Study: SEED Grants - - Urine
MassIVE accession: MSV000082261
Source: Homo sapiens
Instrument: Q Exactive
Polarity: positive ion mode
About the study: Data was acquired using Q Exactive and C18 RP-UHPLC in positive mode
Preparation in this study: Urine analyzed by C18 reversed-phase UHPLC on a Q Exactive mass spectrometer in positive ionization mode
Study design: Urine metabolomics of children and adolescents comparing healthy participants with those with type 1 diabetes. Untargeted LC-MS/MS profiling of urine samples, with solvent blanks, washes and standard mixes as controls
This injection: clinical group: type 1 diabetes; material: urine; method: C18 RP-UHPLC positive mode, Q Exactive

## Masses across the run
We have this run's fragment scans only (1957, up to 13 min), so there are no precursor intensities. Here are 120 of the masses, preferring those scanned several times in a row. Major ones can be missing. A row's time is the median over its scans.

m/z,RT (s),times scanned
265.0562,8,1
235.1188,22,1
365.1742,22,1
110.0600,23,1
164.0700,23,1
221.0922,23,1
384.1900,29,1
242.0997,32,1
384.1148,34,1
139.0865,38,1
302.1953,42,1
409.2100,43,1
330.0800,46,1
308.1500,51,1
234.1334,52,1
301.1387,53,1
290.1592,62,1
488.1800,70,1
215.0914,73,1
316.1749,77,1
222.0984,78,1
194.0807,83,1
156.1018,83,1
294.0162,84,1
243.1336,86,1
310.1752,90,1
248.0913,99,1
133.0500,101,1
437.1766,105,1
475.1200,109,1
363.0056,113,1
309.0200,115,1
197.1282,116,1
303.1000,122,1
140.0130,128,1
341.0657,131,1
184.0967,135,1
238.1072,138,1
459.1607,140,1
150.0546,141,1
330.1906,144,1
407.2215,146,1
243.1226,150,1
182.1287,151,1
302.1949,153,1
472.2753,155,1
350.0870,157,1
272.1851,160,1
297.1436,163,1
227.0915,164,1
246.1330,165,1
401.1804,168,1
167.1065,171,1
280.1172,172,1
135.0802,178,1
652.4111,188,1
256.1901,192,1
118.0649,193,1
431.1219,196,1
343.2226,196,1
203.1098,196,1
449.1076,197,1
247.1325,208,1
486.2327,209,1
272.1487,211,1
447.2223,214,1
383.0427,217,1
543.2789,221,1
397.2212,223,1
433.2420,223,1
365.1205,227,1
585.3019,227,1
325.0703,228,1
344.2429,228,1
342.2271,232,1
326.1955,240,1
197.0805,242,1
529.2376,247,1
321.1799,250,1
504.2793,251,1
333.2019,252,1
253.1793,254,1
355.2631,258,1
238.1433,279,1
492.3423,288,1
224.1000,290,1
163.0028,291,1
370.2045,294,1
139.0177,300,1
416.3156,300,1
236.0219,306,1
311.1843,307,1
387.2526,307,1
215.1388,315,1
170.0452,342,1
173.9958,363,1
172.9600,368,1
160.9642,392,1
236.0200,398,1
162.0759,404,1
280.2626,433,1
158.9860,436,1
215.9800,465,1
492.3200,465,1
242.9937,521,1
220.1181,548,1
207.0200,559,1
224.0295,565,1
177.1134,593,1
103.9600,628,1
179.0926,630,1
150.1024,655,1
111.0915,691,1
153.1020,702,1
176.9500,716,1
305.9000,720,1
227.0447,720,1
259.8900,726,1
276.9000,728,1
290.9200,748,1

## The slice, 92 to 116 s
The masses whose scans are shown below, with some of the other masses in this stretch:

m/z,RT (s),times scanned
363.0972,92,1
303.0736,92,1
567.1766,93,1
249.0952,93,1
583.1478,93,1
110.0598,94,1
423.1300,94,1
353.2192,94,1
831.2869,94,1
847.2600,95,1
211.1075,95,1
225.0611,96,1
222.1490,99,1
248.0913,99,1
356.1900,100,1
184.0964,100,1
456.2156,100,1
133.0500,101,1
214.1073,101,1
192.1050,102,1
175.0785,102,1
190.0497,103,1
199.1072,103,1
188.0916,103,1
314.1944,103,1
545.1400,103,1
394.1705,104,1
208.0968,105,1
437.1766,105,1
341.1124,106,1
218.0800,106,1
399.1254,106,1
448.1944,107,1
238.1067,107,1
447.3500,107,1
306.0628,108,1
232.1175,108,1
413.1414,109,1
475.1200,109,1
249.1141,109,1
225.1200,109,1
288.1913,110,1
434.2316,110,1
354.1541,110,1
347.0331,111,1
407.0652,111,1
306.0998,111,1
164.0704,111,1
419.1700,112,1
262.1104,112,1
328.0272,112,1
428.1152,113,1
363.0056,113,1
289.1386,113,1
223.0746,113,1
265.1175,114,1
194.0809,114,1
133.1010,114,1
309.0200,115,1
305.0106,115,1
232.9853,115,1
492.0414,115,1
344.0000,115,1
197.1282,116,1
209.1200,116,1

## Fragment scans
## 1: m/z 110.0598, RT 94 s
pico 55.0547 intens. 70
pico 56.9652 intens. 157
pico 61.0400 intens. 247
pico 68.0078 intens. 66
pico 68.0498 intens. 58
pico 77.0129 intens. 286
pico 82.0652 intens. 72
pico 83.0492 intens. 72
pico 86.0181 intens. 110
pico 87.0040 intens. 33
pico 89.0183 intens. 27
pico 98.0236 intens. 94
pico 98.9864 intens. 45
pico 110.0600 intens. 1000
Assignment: Best ion formula, uncertain: C6H8NO+.

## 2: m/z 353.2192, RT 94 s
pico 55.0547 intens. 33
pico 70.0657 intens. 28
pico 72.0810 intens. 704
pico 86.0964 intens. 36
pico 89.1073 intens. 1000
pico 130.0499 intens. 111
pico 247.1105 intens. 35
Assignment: By mass alone: 130.0499 C5H8NO3+, 89.1073 C4H13N2+, 72.0810 C4H10N+. No formula scored well. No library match.

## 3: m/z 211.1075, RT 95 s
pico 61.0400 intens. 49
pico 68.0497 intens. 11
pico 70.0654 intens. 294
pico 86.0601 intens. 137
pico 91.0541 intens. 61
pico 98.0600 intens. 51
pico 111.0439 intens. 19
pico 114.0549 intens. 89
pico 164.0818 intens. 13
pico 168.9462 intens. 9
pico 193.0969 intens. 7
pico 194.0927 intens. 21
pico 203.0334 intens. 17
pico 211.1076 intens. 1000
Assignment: Ion formula C10H15N2O3+; adduct and structure open. Class: Carboxylic acids and derivatives.
Annotated peaks:
- 211.1076: precursor
- 114.0549: C5H8NO2+ (C5H7NO lost)
- 111.0439: C6H7O2+
- 98.0600: C5H8NO+
- 91.0541: C7H7+
- 86.0601: C4H8NO+
- 70.0654: C4H8N+
Candidates for C10H14N2O3 [M+H]+, with the chance of each:
- Cyclic-Pro-hyp, O=C1C2CC(O)CN2C(=O)C2CCCN12: 0.28
- Pelopurin A, O=C1C2CCCN2C(=O)C2(O)CCCN12: 0.04
- O=C1C2C(O)CCN2C(=O)C2CCCN12 (in silico): 0.04
- something else: 0.64

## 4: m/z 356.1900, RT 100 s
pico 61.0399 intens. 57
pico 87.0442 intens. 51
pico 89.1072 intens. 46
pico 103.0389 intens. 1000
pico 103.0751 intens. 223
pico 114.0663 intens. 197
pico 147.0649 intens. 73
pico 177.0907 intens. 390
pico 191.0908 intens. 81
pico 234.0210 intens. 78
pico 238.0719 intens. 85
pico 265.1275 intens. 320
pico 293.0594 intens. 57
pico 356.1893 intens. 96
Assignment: Losses from the precursor: C3H9NO2 to 265.1275. By mass alone: 103.0389 C4H7O3+, 87.0442 C4H7O2+. Formula candidates: C14H30NO9+ 0.13. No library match.

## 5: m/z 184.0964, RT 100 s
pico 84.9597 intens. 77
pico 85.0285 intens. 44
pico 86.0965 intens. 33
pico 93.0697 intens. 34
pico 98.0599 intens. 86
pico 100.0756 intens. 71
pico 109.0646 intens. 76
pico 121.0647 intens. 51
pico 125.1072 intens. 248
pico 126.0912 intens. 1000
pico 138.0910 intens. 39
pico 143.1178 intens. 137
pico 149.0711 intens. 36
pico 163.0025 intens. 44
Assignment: Ion formula C9H14NO3+; adduct and structure open.
Annotated peaks:
- 126.0912: C7H12NO+ (C2H2O2 lost)
- 121.0647: C8H9O+ (CH5NO2 lost)
- 109.0646: C7H9O+ (C2H5NO2 lost)
- 100.0756: C5H10NO+ (C4H4O2 lost)
- 98.0599: C5H8NO+ (C4H6O2 lost)
- 85.0285: C4H5O2+ (C5H9NO lost)

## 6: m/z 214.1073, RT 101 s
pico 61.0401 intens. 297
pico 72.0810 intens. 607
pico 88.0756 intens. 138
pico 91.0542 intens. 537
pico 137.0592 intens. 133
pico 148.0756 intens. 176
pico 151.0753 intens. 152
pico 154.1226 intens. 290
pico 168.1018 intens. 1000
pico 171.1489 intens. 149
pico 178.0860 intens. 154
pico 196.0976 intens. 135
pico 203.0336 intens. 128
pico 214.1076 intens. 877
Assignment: Likely formula C10H15NO4 ([M+H]+, ion C10H16NO4+).
Annotated peaks:
- 214.1076: precursor
- 196.0976: C10H14NO3+ (H2O lost)
- 178.0860: C10H12NO2+ (2 H2O lost)
- 168.1018: C9H14NO2+ (CH2O2 lost)
- 151.0753: C9H11O2+ (CH5NO2 lost)
- 148.0756: C9H10NO+
- 137.0592: C8H9O2+ (C2H7NO2 lost)
- 91.0542: C7H7+
- 88.0756: C4H10NO+
- 72.0810: C4H10N+

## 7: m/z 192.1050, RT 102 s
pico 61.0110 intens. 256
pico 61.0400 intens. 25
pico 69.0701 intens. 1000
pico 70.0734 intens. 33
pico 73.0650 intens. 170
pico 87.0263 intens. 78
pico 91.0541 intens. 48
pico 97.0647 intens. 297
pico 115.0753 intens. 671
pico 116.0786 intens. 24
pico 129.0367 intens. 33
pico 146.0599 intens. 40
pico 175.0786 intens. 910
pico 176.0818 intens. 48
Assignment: Ion formula C8H18NO2S+; adduct and structure open.
Annotated peaks:
- 175.0786: C8H15O2S+ (NH3 lost)
- 115.0753: C6H11O2+ (C2H7NS lost)
- 97.0647: C6H9O+
- 91.0541: C7H7+
- 87.0263: C4H7S+
- 73.0650: C4H9O+
- 69.0701: C5H9+
- 61.0110: C2H5S+

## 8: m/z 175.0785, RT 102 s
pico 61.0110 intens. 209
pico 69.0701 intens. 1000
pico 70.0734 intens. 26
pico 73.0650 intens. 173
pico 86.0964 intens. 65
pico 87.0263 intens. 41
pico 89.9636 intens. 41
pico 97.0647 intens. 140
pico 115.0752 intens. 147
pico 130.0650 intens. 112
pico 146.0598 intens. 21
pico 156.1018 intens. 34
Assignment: Ion formula C8H15O2S+; adduct and structure open.
Annotated peaks:
- 115.0752: C6H11O2+ (C2H4S lost)
- 97.0647: C6H9O+ (C2H6OS lost)
- 87.0263: C4H7S+ (C4H8O2 lost)
- 73.0650: C4H9O+
- 69.0701: C5H9+
- 61.0110: C2H5S+

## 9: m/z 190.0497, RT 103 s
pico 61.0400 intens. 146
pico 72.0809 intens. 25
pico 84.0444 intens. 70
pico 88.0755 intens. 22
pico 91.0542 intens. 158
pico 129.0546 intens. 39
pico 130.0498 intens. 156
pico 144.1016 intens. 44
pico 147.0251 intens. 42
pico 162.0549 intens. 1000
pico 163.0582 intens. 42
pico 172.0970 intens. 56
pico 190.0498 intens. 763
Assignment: Likely formula C10H7NO3 ([M+H]+, ion C10H8NO3+).
Annotated peaks:
- 190.0498: precursor
- 162.0549: C9H8NO2+ (CO lost)
- 91.0542: C7H7+ (C3HNO3 lost)
Candidates for C10H7NO3 [M+H]+, with the chance of each:
- Kynurenic acid, O=C(O)c1cc(=O)c2ccccc2[nH]1: 0.36
- 8-hydroxy-2-quinolinecarboxylic acid, O=C(O)c1ccc2cccc(O)c2n1: 0.04
- something else: 0.60

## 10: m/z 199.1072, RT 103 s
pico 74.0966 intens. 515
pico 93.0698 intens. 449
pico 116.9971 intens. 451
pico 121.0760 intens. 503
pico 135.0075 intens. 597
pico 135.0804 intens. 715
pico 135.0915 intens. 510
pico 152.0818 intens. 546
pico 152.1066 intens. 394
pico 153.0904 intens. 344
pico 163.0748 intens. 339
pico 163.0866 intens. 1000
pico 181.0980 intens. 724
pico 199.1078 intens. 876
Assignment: Ion formula C9H15N2O3+; adduct and structure open. This scan alone may not settle the call.
Annotated peaks:
- 199.1078: precursor
- 181.0980: C9H13N2O2+ (H2O lost)
- 163.0866: C9H11N2O+ (2 H2O lost)
- 135.0915: C8H11N2+ (CH2O2 + H2O lost)
- 121.0760: C7H9N2+ (C2H6O3 lost)
- 93.0698: C7H9+
- 74.0966: C4H12N+

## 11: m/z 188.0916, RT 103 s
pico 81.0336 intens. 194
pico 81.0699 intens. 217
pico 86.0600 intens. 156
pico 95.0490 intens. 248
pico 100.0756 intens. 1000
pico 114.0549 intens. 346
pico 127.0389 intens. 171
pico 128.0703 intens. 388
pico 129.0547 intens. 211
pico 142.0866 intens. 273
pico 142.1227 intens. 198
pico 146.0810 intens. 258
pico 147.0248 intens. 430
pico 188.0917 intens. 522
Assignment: Likely formula C8H13NO4 ([M+H]+, ion C8H14NO4+).
Annotated peaks:
- 188.0917: precursor
- 146.0810: C6H12NO3+ (C2H2O lost)
- 142.0866: C7H12NO2+ (CH2O2 lost)
- 129.0547: C6H9O3+ (C2H5NO lost)
- 128.0703: C6H10NO2+ (C2H4O2 lost)
- 127.0389: C6H7O3+ (C2H7NO lost)
- 114.0549: C5H8NO2+ (C3H6O2 lost)
- 100.0756: C5H10NO+ (C3H4O3 lost)
- 95.0490: C6H7O+ (C2H7NO3 lost)
- 86.0600: C4H8NO+
- 81.0699: C6H9+
- 81.0336: C5H5O+

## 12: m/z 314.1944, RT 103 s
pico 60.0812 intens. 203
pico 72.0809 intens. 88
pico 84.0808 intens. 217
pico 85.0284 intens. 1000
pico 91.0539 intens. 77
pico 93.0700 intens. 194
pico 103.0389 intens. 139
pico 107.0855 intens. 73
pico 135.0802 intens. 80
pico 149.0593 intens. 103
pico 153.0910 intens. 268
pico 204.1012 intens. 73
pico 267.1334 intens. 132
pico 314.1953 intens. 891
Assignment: Fragments are those of a acylcarnitine. Mass fits CAR 9:2;O, C16H27NO5, as [M+H]+. The places of the oxygens and of any double bond are not determined.
Annotated peaks:
- 314.1953: precursor
- 153.0910: C9H13O2+
- 149.0593: C9H9O2+
- 135.0802: C9H11O+
- 107.0855: C8H11+
- 103.0389: C4H7O3+
- 93.0700: C7H9+
- 91.0539: C7H7+
- 85.0284: C4H5O2+
- 84.0808: C5H10N+
- 72.0809: C4H10N+
- 60.0812: C3H10N+

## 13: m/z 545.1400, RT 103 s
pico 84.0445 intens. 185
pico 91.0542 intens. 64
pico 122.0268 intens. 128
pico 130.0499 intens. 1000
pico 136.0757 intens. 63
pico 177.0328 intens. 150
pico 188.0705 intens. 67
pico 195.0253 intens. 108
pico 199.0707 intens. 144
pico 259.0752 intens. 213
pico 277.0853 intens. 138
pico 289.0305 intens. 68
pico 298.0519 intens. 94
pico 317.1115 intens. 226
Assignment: Likely formula C21H28N4O9S2 ([M+H]+, ion C21H29N4O9S2+). Class: Carboxylic acids and derivatives.
Annotated peaks:
- 199.0707: C8H11N2O4+
- 188.0705: C11H10NO2+
- 136.0757: C8H10NO+
- 130.0499: C5H8NO3+
- 122.0268: C3H8NO2S+
- 91.0542: C7H7+
- 84.0445: C4H6NO+
Candidates for C21H28N4O9S2 [M+H]+, with the chance of each:
- NC(CSSCC(NC(=O)CCC(NC(=O)Cc1ccccc1)C(=O)O)C(=O)NCC(=O)O)C(=O)O (in silico): 0.20
- something else: 0.80

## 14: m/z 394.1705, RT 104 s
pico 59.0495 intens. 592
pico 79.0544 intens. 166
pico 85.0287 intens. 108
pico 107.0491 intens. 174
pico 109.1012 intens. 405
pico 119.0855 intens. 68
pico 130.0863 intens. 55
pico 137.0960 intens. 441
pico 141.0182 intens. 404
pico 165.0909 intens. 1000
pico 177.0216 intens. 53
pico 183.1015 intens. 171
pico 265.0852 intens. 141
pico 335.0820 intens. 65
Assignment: Likely formula C16H24O10 ([M+NH4]+, ion C16H28NO10+).
Annotated peaks:
- 183.1015: C10H15O3+
- 165.0909: C10H13O2+
- 141.0182: C6H5O4+
- 137.0960: C9H13O+
- 119.0855: C9H11+
- 109.1012: C8H13+
- 107.0491: C7H7O+
- 85.0287: C4H5O2+
- 79.0544: C6H7+
- 59.0495: C3H7O+

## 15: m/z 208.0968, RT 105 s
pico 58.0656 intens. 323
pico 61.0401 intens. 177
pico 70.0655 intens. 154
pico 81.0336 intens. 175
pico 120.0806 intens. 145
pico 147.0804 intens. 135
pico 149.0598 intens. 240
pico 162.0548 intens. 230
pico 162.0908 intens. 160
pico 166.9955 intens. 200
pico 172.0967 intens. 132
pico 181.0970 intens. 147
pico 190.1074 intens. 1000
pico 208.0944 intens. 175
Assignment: Best ion formula, uncertain: C11H14NO3+. Another ion of the same compound would help confirm this.

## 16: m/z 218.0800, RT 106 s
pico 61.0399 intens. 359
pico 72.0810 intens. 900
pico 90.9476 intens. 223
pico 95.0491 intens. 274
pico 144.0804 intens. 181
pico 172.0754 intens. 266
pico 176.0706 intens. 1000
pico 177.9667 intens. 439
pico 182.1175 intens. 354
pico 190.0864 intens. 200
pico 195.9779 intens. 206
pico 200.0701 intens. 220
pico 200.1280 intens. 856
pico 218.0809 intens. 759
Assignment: Ion formula C12H12NO3+; adduct and structure open.

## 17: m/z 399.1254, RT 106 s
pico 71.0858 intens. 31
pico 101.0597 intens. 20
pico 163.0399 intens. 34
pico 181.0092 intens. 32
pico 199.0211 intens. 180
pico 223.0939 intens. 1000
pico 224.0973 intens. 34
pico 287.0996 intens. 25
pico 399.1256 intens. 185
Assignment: Elutes with scan 14, and the two masses fit one molecule, C16H24O10, as [M+NH4]+ there and [M+Na]+ here. That would make the ion C16H24NaO10+.
Annotated peaks:
- 399.1256: precursor
- 223.0939: C10H16NaO4+
- 199.0211: C6H8NaO6+

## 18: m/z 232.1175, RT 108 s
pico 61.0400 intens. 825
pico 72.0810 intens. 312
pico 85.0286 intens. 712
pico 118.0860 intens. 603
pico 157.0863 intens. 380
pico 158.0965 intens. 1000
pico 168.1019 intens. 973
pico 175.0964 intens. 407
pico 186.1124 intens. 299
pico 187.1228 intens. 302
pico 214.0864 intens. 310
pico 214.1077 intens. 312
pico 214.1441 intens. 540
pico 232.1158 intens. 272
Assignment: Tentatively Suberyl glycine, O=C(O)CCCCCCC(=O)NCC(=O)O (C10H17NO5, [M+H]+). Class: Carboxylic acids and derivatives.
Annotated peaks:
- 232.1158: precursor
- 214.1077: C10H16NO4+ (H2O lost)
- 186.1124: C9H16NO3+ (CH2O2 lost)
- 175.0964: C8H15O4+ (C2H3NO lost)
- 168.1019: C9H14NO2+ (CH2O2 + H2O lost)
- 157.0863: C8H13O3+ (C2H5NO2 lost)
- 118.0860: C5H12NO2+
- 85.0286: C4H5O2+
- 72.0810: C4H10N+
Candidates for C10H17NO5 [M+H]+, with the chance of each:
- Suberyl glycine, O=C(O)CCCCCCC(=O)NCC(=O)O: 0.69
- something else: 0.31

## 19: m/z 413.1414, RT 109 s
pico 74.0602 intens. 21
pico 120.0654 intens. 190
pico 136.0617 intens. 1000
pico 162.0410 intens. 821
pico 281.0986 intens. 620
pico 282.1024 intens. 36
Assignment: C15H20N6O8, seen as [M+H]+. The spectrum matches N6-Threonylcarbamoyladenosine, CC(O)C(NC(=O)Nc1ncnc2c1ncn2C1OC(CO)C(O)C1O)C(=O)O (MSI level 2). No standard was run, so an isomer is possible. Class: Nucleosides, nucleotides, and analogues > Purine nucleosides.
Annotated peaks:
- 281.0986: C10H13N6O4+
- 162.0410: C6H4N5O+
- 136.0617: C5H6N5+ protonated adenine
- 120.0654: C4H10NO3+
- 74.0602: C3H8NO+

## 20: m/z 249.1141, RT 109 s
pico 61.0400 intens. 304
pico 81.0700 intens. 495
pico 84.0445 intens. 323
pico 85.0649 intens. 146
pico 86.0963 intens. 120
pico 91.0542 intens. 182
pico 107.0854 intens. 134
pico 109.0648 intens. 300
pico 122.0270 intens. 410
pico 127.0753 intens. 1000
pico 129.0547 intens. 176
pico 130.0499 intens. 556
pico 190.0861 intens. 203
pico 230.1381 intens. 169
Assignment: By mass alone: 129.0547 C6H9O3+, 127.0753 C7H11O2+, 107.0854 C8H11+, 91.0542 C7H7+, 85.0649 C5H9O+, 81.0700 C6H9+. Possible markers: 91.0542 (benzyl or tropylium). No formula scored well. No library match.

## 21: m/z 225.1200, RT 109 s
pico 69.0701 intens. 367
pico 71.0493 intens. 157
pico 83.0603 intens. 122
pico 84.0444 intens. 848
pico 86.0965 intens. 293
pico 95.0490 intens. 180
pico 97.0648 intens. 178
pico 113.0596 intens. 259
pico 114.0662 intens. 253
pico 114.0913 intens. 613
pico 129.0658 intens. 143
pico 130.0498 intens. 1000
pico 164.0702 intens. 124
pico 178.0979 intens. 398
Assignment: By mass alone: 130.0498 C5H8NO3+, 129.0658 C5H9N2O2+, 114.0913 C6H12NO+, 113.0596 C6H9O2+, 97.0648 C6H9O+, 86.0965 C5H12N+, 84.0444 C4H6NO+, 83.0603 C4H7N2+, 71.0493 C4H7O+, 69.0701 C5H9+. Possible markers: 86.0965 (leucine or isoleucine immonium), 84.0444 (glutamate or glutamine fragment). No formula scored well. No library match.

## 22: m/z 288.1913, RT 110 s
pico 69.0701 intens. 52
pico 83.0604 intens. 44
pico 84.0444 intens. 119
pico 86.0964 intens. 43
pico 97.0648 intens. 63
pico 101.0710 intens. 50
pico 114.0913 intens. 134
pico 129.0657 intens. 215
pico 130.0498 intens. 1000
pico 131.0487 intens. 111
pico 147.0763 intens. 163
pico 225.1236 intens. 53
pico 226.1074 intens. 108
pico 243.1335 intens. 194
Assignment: Likely the lipid FA 8:1 amide of glutamine (C13H22N2O4, [M+NH4]+).
Annotated peaks:
- 243.1335: C11H19N2O4+ (C2H7N lost)
- 225.1236: C11H17N2O3+
- 147.0763: C5H11N2O3+
- 131.0487: C9H7O+
- 130.0498: C5H8NO3+
- 129.0657: C5H9N2O2+
- 114.0913: C6H12NO+
- 101.0710: C4H9N2O+
- 97.0648: C6H9O+
- 86.0964: C5H12N+
- 84.0444: C4H6NO+
- 83.0604: C4H7N2+
- 69.0701: C5H9+

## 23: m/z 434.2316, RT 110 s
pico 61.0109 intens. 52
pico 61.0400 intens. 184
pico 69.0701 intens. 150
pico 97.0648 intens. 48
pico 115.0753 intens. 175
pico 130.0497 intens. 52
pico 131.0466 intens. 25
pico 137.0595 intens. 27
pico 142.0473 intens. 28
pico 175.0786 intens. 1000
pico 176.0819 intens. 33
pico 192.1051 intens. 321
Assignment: Formula candidates: C19H36N3O6S+ 0.60. The first would be C19H35N3O6S as [M+H]+. If C19H36N3O6S+: assigned ions: 192.1051 C8H18NO2S+, 175.0786 C8H15O2S+, 130.0497 C5H8NO3+, 115.0753 C6H11O2+, 97.0648 C6H9O+, 69.0701 C5H9+, 61.0109 C2H5S+. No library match.

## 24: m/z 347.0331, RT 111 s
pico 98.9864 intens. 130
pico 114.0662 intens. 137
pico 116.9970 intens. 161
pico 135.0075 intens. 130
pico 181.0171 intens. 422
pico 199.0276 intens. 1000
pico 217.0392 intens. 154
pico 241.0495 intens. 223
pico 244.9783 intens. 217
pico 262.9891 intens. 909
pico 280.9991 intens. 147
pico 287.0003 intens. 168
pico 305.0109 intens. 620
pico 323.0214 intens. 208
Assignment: By mass alone: 114.0662 C4H8N3O+. No formula scored well. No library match.

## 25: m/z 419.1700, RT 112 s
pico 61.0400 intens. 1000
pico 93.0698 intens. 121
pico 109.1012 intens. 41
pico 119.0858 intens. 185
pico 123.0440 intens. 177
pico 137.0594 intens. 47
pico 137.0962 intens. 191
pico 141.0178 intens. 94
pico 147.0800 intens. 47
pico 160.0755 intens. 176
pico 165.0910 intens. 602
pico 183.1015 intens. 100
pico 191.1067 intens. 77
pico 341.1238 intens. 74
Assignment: By mass alone: 137.0962 C9H13O+, 123.0440 C7H7O2+, 119.0858 C9H11+, 93.0698 C7H9+. No formula scored well. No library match.

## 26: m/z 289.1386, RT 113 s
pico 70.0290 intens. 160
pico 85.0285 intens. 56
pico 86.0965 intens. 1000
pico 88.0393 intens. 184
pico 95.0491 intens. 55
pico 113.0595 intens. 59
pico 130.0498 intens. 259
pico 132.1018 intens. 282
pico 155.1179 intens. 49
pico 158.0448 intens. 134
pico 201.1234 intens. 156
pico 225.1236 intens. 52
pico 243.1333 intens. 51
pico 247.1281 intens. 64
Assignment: Likely formula C12H20N2O6 ([M+H]+, ion C12H21N2O6+). Class: Carboxylic acids and derivatives.
Annotated peaks:
- 247.1281: C10H19N2O5+ (C2H2O lost)
- 243.1333: C11H19N2O4+ (CH2O2 lost)
- 225.1236: C11H17N2O3+ (CH2O2 + H2O lost)
- 201.1234: C9H17N2O3+ (C3H4O3 lost)
- 158.0448: C6H8NO4+
- 155.1179: C8H15N2O+
- 132.1018: C6H14NO2+
- 130.0498: C5H8NO3+
- 113.0595: C6H9O2+
- 95.0491: C6H7O+
- 88.0393: C3H6NO2+
- 86.0965: C5H12N+
- 85.0285: C4H5O2+
- 70.0290: C3H4NO+

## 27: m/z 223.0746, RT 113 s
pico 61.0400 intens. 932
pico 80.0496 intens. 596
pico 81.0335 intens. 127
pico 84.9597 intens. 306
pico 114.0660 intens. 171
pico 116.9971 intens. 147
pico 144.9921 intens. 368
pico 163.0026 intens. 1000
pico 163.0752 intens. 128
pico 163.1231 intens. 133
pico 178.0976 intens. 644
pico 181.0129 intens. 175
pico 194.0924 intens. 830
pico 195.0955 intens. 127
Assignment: Best ion formula, uncertain: C7H15N2O4S+. This scan alone may not settle the call.

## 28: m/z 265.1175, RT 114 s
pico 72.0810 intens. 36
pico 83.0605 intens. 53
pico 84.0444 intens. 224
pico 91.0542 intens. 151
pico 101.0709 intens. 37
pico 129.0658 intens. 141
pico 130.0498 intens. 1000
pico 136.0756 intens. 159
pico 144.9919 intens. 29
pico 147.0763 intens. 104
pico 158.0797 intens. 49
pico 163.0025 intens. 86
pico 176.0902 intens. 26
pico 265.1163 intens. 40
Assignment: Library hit: Phenylacetylglutamine; C13H16N2O4; [M+H]+; NC(=O)CCC(NC(=O)Cc1ccccc1)C(=O)O. Belongs to Carboxylic acids and derivatives.
Annotated peaks:
- 265.1163: precursor
- 147.0763: C5H11N2O3+
- 136.0756: C8H10NO+
- 130.0498: C5H8NO3+
- 129.0658: C5H9N2O2+
- 101.0709: C4H9N2O+
- 91.0542: C7H7+ benzyl/tropylium
- 84.0444: C4H6NO+
- 83.0605: C4H7N2+

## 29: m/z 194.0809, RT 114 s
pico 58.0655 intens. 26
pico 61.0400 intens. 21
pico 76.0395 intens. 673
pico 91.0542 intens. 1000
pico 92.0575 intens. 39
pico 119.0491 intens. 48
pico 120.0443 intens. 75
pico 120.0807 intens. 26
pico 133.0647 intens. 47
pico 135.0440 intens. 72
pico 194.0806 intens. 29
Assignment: C10H11NO3, seen as [M+H]+; assigned to Phenylacetylglycine, O=C(O)CNC(=O)Cc1ccccc1. Class: Carboxylic acids and derivatives.
Annotated peaks:
- 194.0806: precursor
- 135.0440: C8H7O2+ (C2H5NO lost)
- 133.0647: C9H9O+ (CH3NO2 lost)
- 120.0443: C7H6NO+ (C3H6O2 lost)
- 119.0491: C8H7O+ (C2H5NO2 lost)
- 91.0542: C7H7+ benzyl/tropylium
- 76.0395: C2H6NO2+
Candidates for C10H11NO3 [M+H]+, with the chance of each:
- Phenylacetylglycine, O=C(O)CNC(=O)Cc1ccccc1: 0.92
- something else: 0.08

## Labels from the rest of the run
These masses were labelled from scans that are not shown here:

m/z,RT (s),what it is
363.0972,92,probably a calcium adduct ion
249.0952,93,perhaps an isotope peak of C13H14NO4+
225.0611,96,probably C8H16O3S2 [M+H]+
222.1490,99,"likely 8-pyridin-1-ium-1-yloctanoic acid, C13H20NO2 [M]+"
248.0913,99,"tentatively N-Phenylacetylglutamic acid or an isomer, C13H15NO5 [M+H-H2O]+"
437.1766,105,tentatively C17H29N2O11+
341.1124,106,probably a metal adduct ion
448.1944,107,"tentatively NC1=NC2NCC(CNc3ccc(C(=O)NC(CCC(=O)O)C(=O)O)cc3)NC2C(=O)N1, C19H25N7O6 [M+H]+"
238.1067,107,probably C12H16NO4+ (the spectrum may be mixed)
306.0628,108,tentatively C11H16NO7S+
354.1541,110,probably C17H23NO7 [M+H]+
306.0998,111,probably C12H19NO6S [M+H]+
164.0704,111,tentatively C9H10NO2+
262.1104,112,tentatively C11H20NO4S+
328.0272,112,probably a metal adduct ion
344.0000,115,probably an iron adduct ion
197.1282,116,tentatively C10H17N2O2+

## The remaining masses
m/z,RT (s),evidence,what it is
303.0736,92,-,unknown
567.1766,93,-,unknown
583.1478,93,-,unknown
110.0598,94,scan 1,tentatively C6H8NO+
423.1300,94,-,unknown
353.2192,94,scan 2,unknown
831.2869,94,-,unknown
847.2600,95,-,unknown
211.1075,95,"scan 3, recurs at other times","C10H15N2O3+ (perhaps background, or a peak's tail)"
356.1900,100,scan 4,unknown
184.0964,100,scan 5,C9H14NO3+
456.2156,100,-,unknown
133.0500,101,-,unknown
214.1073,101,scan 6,probably C10H15NO4 [M+H]+
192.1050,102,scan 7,C8H18NO2S+
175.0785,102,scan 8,C8H15O2S+
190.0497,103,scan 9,probably C10H7NO3 [M+H]+
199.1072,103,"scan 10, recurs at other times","probably C9H15N2O3+ (perhaps background, or a peak's tail)"
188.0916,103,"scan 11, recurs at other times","probably C8H13NO4 [M+H]+ (perhaps background, or a peak's tail)"
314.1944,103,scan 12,"CAR 9:2;O, C16H27NO5 [M+H]+"
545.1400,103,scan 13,probably C21H28N4O9S2 [M+H]+
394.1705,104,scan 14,probably C16H24O10 [M+NH4]+
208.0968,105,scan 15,tentatively C11H14NO3+
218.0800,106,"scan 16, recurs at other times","probably C12H12NO3+ (perhaps background, or a peak's tail)"
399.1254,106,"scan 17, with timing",probably [M+Na]+ of the molecule that gives 394.1705 (C16H24O10)
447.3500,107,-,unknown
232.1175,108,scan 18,"tentatively Suberyl glycine, C10H17NO5 [M+H]+"
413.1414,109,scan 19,"putatively N6-Threonylcarbamoyladenosine, C15H20N6O8 [M+H]+"
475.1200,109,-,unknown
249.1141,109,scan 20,unknown
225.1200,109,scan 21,unknown
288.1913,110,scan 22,"likely FA 8:1 amide of glutamine, C13H22N2O4 [M+NH4]+"
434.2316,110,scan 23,unknown
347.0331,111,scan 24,unknown
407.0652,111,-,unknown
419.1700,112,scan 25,unknown
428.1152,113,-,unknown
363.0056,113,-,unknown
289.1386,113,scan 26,probably C12H20N2O6 [M+H]+
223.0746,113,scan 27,tentatively C7H15N2O4S+
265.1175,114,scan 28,"putatively Phenylacetylglutamine, C13H16N2O4 [M+H]+"
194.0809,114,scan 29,"Phenylacetylglycine, C10H11NO3 [M+H]+"
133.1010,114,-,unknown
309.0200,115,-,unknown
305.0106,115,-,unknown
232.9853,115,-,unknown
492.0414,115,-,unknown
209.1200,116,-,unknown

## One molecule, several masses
- At 104 s, 2 masses probably come from one molecule, C16H24O10: 394.1705 [M+NH4]+ and 399.1254 [M+Na]+.